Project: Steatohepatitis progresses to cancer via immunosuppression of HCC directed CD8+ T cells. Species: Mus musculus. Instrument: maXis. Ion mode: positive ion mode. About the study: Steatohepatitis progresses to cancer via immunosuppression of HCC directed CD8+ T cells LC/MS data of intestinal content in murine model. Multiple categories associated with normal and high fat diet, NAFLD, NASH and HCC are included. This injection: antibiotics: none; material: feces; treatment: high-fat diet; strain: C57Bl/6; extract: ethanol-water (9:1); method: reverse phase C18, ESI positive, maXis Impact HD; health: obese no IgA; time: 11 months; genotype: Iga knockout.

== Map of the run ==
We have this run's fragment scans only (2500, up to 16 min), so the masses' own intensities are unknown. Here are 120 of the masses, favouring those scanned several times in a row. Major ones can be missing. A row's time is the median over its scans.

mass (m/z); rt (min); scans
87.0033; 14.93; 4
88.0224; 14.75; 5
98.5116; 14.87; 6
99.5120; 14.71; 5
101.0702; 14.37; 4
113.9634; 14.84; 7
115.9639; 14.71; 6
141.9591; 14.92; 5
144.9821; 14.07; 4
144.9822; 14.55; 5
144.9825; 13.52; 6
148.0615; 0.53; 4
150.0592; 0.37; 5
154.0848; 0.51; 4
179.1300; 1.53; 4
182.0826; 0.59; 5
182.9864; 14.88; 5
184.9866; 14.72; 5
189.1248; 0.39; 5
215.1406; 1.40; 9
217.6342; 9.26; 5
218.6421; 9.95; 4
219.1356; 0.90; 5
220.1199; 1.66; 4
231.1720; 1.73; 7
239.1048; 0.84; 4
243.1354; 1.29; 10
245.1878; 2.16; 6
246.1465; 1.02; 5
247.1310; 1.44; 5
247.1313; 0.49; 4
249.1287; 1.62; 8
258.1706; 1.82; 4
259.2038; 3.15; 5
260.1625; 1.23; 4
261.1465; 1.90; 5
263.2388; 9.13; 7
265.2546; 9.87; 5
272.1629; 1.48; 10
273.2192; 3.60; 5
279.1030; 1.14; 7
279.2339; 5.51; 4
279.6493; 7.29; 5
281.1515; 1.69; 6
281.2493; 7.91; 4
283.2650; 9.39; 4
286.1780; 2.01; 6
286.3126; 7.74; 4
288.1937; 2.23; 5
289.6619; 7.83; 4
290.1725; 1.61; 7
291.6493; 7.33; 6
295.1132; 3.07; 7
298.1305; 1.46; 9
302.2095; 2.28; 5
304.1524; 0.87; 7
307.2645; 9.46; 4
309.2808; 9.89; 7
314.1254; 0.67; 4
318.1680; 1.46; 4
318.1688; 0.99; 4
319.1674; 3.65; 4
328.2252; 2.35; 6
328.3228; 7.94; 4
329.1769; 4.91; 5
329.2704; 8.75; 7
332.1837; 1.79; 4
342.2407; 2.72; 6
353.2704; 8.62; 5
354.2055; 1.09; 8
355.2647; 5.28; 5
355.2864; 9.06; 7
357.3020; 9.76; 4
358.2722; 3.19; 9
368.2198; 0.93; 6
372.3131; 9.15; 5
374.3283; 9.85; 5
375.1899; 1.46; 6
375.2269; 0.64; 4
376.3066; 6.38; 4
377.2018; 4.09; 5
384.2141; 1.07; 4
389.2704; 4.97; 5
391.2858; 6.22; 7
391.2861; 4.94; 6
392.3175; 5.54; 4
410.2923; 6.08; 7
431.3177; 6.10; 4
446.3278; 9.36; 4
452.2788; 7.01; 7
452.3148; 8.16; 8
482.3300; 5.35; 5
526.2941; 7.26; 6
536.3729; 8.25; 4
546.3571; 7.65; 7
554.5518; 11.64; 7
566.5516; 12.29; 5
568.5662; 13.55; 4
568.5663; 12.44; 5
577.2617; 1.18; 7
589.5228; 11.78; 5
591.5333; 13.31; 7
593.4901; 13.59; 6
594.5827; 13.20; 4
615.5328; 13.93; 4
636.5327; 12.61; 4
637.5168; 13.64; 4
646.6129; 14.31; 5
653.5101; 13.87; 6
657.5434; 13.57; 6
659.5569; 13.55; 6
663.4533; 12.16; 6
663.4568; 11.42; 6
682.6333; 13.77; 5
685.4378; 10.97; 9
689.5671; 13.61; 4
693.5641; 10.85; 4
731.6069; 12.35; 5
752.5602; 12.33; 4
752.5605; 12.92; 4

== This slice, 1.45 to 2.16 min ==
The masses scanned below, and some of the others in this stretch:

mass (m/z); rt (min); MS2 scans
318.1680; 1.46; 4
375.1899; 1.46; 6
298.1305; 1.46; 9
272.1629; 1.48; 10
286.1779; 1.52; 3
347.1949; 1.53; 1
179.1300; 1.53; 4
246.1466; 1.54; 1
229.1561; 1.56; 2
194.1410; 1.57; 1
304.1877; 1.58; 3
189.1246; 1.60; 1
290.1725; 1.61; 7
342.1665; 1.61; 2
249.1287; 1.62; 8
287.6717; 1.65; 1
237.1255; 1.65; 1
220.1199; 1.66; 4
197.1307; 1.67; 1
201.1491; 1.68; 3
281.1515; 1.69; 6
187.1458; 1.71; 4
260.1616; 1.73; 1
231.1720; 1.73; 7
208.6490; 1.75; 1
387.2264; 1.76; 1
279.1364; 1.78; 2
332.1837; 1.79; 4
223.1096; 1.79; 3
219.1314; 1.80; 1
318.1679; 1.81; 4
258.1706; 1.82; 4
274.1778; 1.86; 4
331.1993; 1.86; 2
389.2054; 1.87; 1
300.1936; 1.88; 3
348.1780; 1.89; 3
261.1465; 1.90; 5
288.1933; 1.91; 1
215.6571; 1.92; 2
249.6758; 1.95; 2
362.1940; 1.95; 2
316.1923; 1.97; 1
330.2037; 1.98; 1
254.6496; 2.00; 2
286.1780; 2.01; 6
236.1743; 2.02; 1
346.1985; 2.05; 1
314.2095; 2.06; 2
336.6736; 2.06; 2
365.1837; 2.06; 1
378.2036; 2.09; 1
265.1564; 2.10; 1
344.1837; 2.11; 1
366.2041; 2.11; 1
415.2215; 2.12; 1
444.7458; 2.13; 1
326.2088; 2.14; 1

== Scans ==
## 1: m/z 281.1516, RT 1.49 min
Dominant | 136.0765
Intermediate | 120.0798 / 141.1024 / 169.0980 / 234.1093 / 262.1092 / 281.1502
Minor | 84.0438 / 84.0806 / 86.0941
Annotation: Ion C14H21N2O4+, likely [M+H]+ of C14H20N2O4; structure open. Likely class: Carboxylic acids and derivatives.
Possible structures for C14H20N2O4 [M+H]+ (probability):
Tyrosyl-Valine, CC(C)C(NC(=O)C(N)Cc1ccc(O)cc1)C(=O)O 0.16
none of these 0.84
Peaks:
281.1502: C14H21N2O4+ (precursor)
169.0980: C8H13N2O2+
141.1024: C7H13N2O+
136.0765: C8H10NO+
120.0798: C8H10N+
84.0806: C5H10N+
84.0438: C4H6NO+

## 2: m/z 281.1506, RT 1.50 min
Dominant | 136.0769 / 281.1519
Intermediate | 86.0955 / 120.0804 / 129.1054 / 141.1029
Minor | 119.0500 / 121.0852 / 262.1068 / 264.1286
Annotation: Likely Tyrosyl-Valine, CC(C)C(NC(=O)C(N)Cc1ccc(O)cc1)C(=O)O or a close isomer (C14H20N2O4, [M+H]+). Likely class: Carboxylic acids and derivatives.
Peaks:
281.1519: C14H21N2O4+ (precursor)
141.1029: C7H13N2O+
136.0769: C8H10NO+
121.0852: C5H13O3+
120.0804: C8H10N+
119.0500: C8H7O+
86.0955: C5H12N+

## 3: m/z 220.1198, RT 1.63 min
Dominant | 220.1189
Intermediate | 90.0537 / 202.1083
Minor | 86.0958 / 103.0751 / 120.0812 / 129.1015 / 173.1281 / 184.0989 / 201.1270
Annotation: [M+H]+ of C9H17NO5, probably pantothenic acid, CC(C)(CO)C(O)C(=O)NCCC(=O)O.
Possible structures for C9H17NO5 [M+H]+ (probability):
pantothenic acid, CC(C)(CO)C(O)C(=O)NCCC(=O)O 0.80
3-[(3,5-dihydroxy-3-methylpentanoyl)amino]propanoic acid, CC(O)(CCO)CC(=O)NCCC(=O)O 0.05
CC(C)(CO)C(O)C(=O)OCCC(N)=O 0.04
none of these 0.11
Peaks:
220.1189: C9H18NO5+ (precursor)
202.1083: C9H16NO4+
120.0812: C8H10N+
103.0751: C5H11O2+ from *C(O)C(C)(C)CO
90.0537: C3H8NO2+
86.0958: C5H12N+

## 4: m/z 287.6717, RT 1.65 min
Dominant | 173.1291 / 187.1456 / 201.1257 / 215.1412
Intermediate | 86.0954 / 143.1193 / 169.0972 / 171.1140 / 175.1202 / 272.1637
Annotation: Low-mass fragments fit 86.0954 C5H12N+. Commonly read as 86.0954 (leucine or isoleucine immonium), though other structures fit. No confident formula. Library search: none.

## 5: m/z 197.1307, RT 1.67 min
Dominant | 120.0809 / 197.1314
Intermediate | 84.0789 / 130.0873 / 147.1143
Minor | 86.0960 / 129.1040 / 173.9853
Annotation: Low-mass fragments fit 130.0873 C6H12NO2+. No confident formula. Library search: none.

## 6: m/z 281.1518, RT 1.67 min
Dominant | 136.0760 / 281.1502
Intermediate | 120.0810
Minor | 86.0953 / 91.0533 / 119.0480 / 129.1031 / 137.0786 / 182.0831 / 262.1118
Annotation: [M+H]+ of C14H20N2O4. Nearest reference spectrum Tyrosyl-Valine, CC(C)C(NC(=O)C(N)Cc1ccc(O)cc1)C(=O)O; the fit is partial, so an isomer is as likely. Class: Carboxylic acids and derivatives.
Peaks:
281.1502: C14H21N2O4+ (precursor)
136.0760: C8H10NO+
129.1031: C6H13N2O+
120.0810: C8H10N+
119.0480: C8H7O+
91.0533: C7H7+
86.0953: C5H12N+

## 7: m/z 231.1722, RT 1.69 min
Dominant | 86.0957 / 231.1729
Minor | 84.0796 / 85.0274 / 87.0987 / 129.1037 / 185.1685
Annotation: Tentative: H-Ile-Val-OH (C11H22N2O3, [M+H]+), CCC(C)C(N)C(=O)NC(C(=O)O)C(C)C, or a close isomer. The spectrum does not separate it from CCCCNCC(=O)NC(C(=O)O)C(C)C. (Organic acids and derivatives > Carboxylic acids and derivatives).
Peaks:
231.1729: C11H23N2O3+ (precursor)
86.0957: C5H12N+
85.0274: C4H5O2+

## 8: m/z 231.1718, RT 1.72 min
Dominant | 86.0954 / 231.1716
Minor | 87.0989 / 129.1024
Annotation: Ion C11H23N2O3+, likely [M+H]+ of C11H22N2O3; structure open. Likely class: Carboxylic acids and derivatives.
Possible structures for C11H22N2O3 [M+H]+ (probability):
CCCCNCC(=O)NC(C(=O)O)C(C)C 0.06
Leucylvaline, CC(C)CC(N)C(=O)NC(C(=O)O)C(C)C 0.04
none of these 0.90
Peaks:
231.1716: C11H23N2O3+ (precursor)
129.1024: C6H13N2O+
86.0954: C5H12N+

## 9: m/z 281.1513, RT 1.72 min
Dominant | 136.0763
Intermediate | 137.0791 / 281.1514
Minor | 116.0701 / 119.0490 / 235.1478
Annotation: [M+H]+, C14H20N2O4, CC(C)C(NC(=O)C(N)Cc1ccc(O)cc1)C(=O)O, Tyrosyl-Valine [level 2]. Class: Carboxylic acids and derivatives.
Peaks:
281.1514: C14H21N2O4+ (precursor)
136.0763: C8H10NO+ tyrosine immonium
119.0490: C8H7O+
116.0701: C5H10NO2+ from *NC(C(=O)O)C(C)C

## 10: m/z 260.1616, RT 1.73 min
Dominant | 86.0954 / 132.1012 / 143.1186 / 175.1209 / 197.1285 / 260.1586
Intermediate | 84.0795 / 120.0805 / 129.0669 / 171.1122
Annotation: Ion C11H22N3O4+, likely [M+H]+ of C11H21N3O4; structure open.
Peaks:
260.1586: C11H22N3O4+ (precursor)
197.1285: C10H17N2O2+
171.1122: C8H15N2O2+
143.1186: C7H15N2O+
132.1012: C6H14NO2+
129.0669: C5H9N2O2+
120.0805: C8H10N+
86.0954: C5H12N+
84.0795: C5H10N+

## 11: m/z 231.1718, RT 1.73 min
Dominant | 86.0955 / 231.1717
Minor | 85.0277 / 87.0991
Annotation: Neutral formula C11H22N2O3 ([M+H]+); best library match H-Ile-Val-OH, SMILES CCC(C)C(N)C(=O)NC(C(=O)O)C(C)C. Could also be CCCCNCC(=O)NC(C(=O)O)C(C)C. (Carboxylic acids and derivatives).
Peaks:
231.1717: C11H23N2O3+ (precursor)
86.0955: C5H12N+
85.0277: C4H5O2+

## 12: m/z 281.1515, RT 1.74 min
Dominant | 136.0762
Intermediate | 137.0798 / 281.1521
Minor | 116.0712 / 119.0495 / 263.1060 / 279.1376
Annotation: Tentative: Tyrosyl-Valine (C14H20N2O4, [M+H]+), CC(C)C(NC(=O)C(N)Cc1ccc(O)cc1)C(=O)O, or a close isomer. Belongs to Carboxylic acids and derivatives.
Peaks:
281.1521: C14H21N2O4+ (precursor)
136.0762: C8H10NO+
119.0495: C8H7O+
116.0712: C5H10NO2+

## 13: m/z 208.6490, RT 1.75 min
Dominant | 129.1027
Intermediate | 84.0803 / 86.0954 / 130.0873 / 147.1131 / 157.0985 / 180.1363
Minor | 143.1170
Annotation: No confident formula. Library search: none.

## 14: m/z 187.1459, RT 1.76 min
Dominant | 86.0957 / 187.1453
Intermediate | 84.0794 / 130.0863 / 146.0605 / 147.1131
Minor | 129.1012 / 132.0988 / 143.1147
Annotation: Ion formula C9H19N2O2+; adduct and structure open.
Peaks:
187.1453: C9H19N2O2+ (precursor)
147.1131: C6H15N2O2+
130.0863: C6H12NO2+
129.1012: C6H13N2O+
86.0957: C5H12N+
84.0794: C5H10N+

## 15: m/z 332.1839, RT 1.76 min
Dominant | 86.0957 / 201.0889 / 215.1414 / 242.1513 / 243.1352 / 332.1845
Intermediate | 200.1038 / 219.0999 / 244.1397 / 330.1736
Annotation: Ion C14H26N3O6+, likely [M+H]+ of C14H25N3O6; structure open.
Peaks:
332.1845: C14H26N3O6+ (precursor)
243.1352: C11H19N2O4+
200.1038: C8H14N3O3+
86.0957: C5H12N+

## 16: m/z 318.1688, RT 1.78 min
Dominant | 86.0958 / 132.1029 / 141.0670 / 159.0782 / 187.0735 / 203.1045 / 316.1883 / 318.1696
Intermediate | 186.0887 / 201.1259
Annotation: Ion C13H24N3O6+, likely [M+H]+ of C13H23N3O6; structure open.
Peaks:
318.1696: C13H24N3O6+ (precursor)
141.0670: C6H9N2O2+
132.1029: C6H14NO2+
86.0958: C5H12N+

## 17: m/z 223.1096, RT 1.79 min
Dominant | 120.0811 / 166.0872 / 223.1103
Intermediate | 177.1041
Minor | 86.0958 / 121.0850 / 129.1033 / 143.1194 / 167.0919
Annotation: C11H14N2O3, seen as [M+H]+. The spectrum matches Glycyl-L-phenylalanine, NCC(=O)NC(Cc1ccccc1)C(=O)O (MSI level 2). Belongs to Organic acids and derivatives > Carboxylic acids and derivatives.
Peaks:
223.1103: C11H15N2O3+ (precursor)
166.0872: C9H12NO2+ from *NC(Cc1ccccc1)C(=O)O
120.0811: C8H10N+ phenylalanine immonium

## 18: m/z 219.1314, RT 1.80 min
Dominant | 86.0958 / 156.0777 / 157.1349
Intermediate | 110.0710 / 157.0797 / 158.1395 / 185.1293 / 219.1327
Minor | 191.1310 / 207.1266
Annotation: Low-mass fragments fit 86.0958 C5H12N+. Commonly read as 86.0958 (leucine or isoleucine immonium), though other structures fit. No confident formula. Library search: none.

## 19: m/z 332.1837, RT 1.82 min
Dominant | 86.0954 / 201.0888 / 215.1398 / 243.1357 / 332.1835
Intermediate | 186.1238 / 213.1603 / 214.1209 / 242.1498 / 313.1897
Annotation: Ion C14H26N3O6+, likely [M+H]+ of C14H25N3O6; structure open.
Peaks:
332.1835: C14H26N3O6+ (precursor)
243.1357: C11H19N2O4+
242.1498: C11H20N3O3+
215.1398: C10H19N2O3+
213.1603: C11H21N2O2+
186.1238: C8H16N3O2+
86.0954: C5H12N+

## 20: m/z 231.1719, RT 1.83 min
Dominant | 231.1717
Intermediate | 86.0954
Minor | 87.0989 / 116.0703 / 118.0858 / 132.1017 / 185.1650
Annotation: Ion C11H23N2O3+, likely [M+H]+ of C11H22N2O3; structure open. Likely class: Carboxylic acids and derivatives.
Peaks:
231.1717: C11H23N2O3+ (precursor)
185.1650: C10H21N2O+
132.1017: C6H14NO2+
118.0858: C5H12NO2+
116.0703: C5H10NO2+
86.0954: C5H12N+

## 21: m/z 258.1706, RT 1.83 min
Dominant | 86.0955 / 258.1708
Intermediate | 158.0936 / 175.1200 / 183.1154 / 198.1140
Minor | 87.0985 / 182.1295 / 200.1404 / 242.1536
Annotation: Low-mass fragments fit 86.0955 C5H12N+. Commonly read as 86.0955 (leucine or isoleucine immonium), though other structures fit. Candidate ion formulas, none certain: C13H24NO4+ 0.48. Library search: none.

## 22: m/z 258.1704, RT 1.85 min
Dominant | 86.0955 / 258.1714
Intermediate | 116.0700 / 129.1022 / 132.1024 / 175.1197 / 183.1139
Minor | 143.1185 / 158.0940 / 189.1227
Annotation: Low-mass fragments fit 116.0700 C5H10NO2+, 86.0955 C5H12N+. Commonly read as 86.0955 (leucine or isoleucine immonium), though other structures fit. Candidate ion formulas, none certain: C13H24NO4+ 0.45. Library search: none.

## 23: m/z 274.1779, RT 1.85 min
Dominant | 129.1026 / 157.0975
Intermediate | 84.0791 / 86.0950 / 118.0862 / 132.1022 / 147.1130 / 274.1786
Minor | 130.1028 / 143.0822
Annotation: Ion C12H24N3O4+, likely [M+H]+ of C12H23N3O4; structure open.
Peaks:
274.1786: C12H24N3O4+ (precursor)
157.0975: C7H13N2O2+
147.1130: C6H15N2O2+
143.0822: C6H11N2O2+
132.1022: C6H14NO2+
129.1026: C6H13N2O+
118.0862: C5H12NO2+
86.0950: C5H12N+

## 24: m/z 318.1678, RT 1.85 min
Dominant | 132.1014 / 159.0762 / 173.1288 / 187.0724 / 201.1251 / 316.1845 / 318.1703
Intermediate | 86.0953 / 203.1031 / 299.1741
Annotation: Low-mass fragments fit 86.0953 C5H12N+. Commonly read as 86.0953 (leucine or isoleucine immonium), though other structures fit. No confident formula. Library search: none.

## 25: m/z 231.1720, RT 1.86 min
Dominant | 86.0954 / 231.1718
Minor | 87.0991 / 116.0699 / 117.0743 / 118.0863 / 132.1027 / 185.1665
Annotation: Ion C11H23N2O3+, likely [M+H]+ of C11H22N2O3; structure open. Likely class: Carboxylic acids and derivatives.
Peaks:
231.1718: C11H23N2O3+ (precursor)
185.1665: C10H21N2O+
132.1027: C6H14NO2+
118.0863: C5H12NO2+
116.0699: C5H10NO2+
86.0954: C5H12N+

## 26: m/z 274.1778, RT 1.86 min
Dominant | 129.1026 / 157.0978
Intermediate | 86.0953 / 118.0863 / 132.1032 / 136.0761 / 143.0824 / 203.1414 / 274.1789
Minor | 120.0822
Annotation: Ion C12H24N3O4+, likely [M+H]+ of C12H23N3O4; structure open.
Peaks:
274.1789: C12H24N3O4+ (precursor)
157.0978: C7H13N2O2+
143.0824: C6H11N2O2+
136.0761: C8H10NO+
132.1032: C6H14NO2+
129.1026: C6H13N2O+
120.0822: C8H10N+
118.0863: C5H12NO2+
86.0953: C5H12N+

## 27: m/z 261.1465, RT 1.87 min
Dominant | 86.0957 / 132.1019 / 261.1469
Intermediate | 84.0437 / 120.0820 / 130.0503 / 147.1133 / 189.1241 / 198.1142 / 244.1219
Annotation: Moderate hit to gamma-Glutamylleucine, CC(C)CC(NC(=O)CCC(N)C(=O)O)C(=O)O; C11H20N2O5 as [M+H]+. The formula is firmer than the structure. (Organic acids and derivatives > Carboxylic acids and derivatives).
Peaks:
261.1469: C11H21N2O5+ (precursor)
198.1142: C10H16NO3+
132.1019: C6H14NO2+
130.0503: C5H8NO3+
86.0957: C5H12N+
84.0437: C4H6NO+

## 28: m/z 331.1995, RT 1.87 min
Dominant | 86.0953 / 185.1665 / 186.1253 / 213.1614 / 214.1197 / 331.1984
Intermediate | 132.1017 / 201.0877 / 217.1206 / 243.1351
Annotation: Ion C14H27N4O5+, likely [M+H]+ of C14H26N4O5; structure open.
Peaks:
331.1984: C14H27N4O5+ (precursor)
243.1351: C11H19N2O4+
214.1197: C9H16N3O3+
213.1614: C11H21N2O2+
201.0877: C8H13N2O4+
132.1017: C6H14NO2+
86.0953: C5H12N+

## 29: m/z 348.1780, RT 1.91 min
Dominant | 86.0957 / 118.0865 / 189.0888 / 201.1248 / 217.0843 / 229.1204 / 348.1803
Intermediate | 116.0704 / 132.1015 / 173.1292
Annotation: Low-mass fragments fit 118.0865 C5H12NO2+, 116.0704 C5H10NO2+, 86.0957 C5H12N+. Commonly read as 86.0957 (leucine or isoleucine immonium), though other structures fit. No confident formula. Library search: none.

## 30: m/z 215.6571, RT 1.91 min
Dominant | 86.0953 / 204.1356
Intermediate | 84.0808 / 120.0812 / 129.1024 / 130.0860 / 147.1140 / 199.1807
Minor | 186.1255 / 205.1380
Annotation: No confident formula. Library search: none.

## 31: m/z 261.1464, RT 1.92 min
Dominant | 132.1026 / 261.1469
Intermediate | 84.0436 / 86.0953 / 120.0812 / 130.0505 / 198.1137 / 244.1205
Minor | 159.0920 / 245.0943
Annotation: [M+H]+ of C11H20N2O5; a weak lead is gamma-Glutamylleucine, CC(C)CC(NC(=O)CCC(N)C(=O)O)C(=O)O or something close to it. Likely class: Carboxylic acids and derivatives.
Peaks:
261.1469: C11H21N2O5+ (precursor)
198.1137: C10H16NO3+
159.0920: C10H11N2+
132.1026: C6H14NO2+
130.0505: C5H8NO3+
120.0812: C8H10N+
86.0953: C5H12N+
84.0436: C4H6NO+

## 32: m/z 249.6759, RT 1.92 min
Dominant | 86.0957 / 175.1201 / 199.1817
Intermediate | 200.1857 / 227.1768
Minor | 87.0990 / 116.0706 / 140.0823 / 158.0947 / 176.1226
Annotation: No confident formula. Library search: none.

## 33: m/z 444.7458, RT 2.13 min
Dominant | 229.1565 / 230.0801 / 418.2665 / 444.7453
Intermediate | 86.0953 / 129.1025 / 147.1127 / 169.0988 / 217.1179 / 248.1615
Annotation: Low-mass fragments fit 86.0953 C5H12N+. Commonly read as 86.0953 (leucine or isoleucine immonium), though other structures fit. No confident formula. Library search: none.

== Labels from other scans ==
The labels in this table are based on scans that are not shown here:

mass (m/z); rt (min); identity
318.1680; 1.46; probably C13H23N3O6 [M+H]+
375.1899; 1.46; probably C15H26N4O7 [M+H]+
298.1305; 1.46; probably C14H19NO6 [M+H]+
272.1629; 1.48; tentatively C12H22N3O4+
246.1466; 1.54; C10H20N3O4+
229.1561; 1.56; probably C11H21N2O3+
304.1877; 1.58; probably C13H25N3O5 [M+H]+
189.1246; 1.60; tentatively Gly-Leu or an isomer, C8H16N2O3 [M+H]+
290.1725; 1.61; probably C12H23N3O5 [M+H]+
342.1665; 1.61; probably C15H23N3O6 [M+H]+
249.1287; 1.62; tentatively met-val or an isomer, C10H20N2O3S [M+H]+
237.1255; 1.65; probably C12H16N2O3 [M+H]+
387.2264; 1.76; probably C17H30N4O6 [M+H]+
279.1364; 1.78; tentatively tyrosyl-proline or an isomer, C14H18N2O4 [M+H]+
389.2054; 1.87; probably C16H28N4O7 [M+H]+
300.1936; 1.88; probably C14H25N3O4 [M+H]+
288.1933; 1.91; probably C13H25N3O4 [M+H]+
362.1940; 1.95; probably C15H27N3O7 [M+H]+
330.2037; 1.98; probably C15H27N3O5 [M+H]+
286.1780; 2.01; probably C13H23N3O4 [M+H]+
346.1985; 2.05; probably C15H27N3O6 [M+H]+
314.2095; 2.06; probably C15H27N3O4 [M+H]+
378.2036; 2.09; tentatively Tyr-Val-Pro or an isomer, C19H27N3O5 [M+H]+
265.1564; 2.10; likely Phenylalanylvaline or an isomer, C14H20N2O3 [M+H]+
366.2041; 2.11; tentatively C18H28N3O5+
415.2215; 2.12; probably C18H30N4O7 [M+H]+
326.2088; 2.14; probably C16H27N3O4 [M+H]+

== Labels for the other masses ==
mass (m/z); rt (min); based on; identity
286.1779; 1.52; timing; probably [M+H-H2O]+ of the molecule that gives 304.1877 (C13H25N3O5)
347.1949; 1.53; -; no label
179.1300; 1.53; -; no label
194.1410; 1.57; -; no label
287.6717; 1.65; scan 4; no label
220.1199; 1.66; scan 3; likely pantothenic acid, C9H17NO5 [M+H]+
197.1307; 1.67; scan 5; no label
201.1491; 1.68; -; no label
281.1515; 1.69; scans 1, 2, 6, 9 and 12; likely Tyrosyl-Valine or an isomer, C14H20N2O4 [M+H]+
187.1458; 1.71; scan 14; C9H19N2O2+
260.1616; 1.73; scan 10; probably C11H21N3O4 [M+H]+
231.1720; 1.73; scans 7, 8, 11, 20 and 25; putatively H-Ile-Val-OH or an isomer, C11H22N2O3 [M+H]+
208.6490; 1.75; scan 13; no label
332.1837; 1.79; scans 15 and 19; probably C14H25N3O6 [M+H]+
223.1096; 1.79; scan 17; putatively Glycyl-L-phenylalanine, C11H14N2O3 [M+H]+
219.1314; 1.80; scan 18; no label
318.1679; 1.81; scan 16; probably C13H23N3O6 [M+H]+
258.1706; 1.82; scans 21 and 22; no label
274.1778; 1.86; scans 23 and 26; probably C12H23N3O4 [M+H]+
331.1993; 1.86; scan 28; probably C14H26N4O5 [M+H]+
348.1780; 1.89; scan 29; no label
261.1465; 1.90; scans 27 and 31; tentatively gamma-Glutamylleucine or an isomer, C11H20N2O5 [M+H]+
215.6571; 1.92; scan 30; no label
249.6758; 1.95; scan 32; no label
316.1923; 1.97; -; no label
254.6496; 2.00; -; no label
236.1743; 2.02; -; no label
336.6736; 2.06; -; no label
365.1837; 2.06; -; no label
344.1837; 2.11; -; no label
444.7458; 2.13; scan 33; no label

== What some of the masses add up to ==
- At 1.58 min, 2 masses probably come from one molecule, C13H25N3O5: 304.1877 [M+H]+ and 286.1779 [M+H-H2O]+.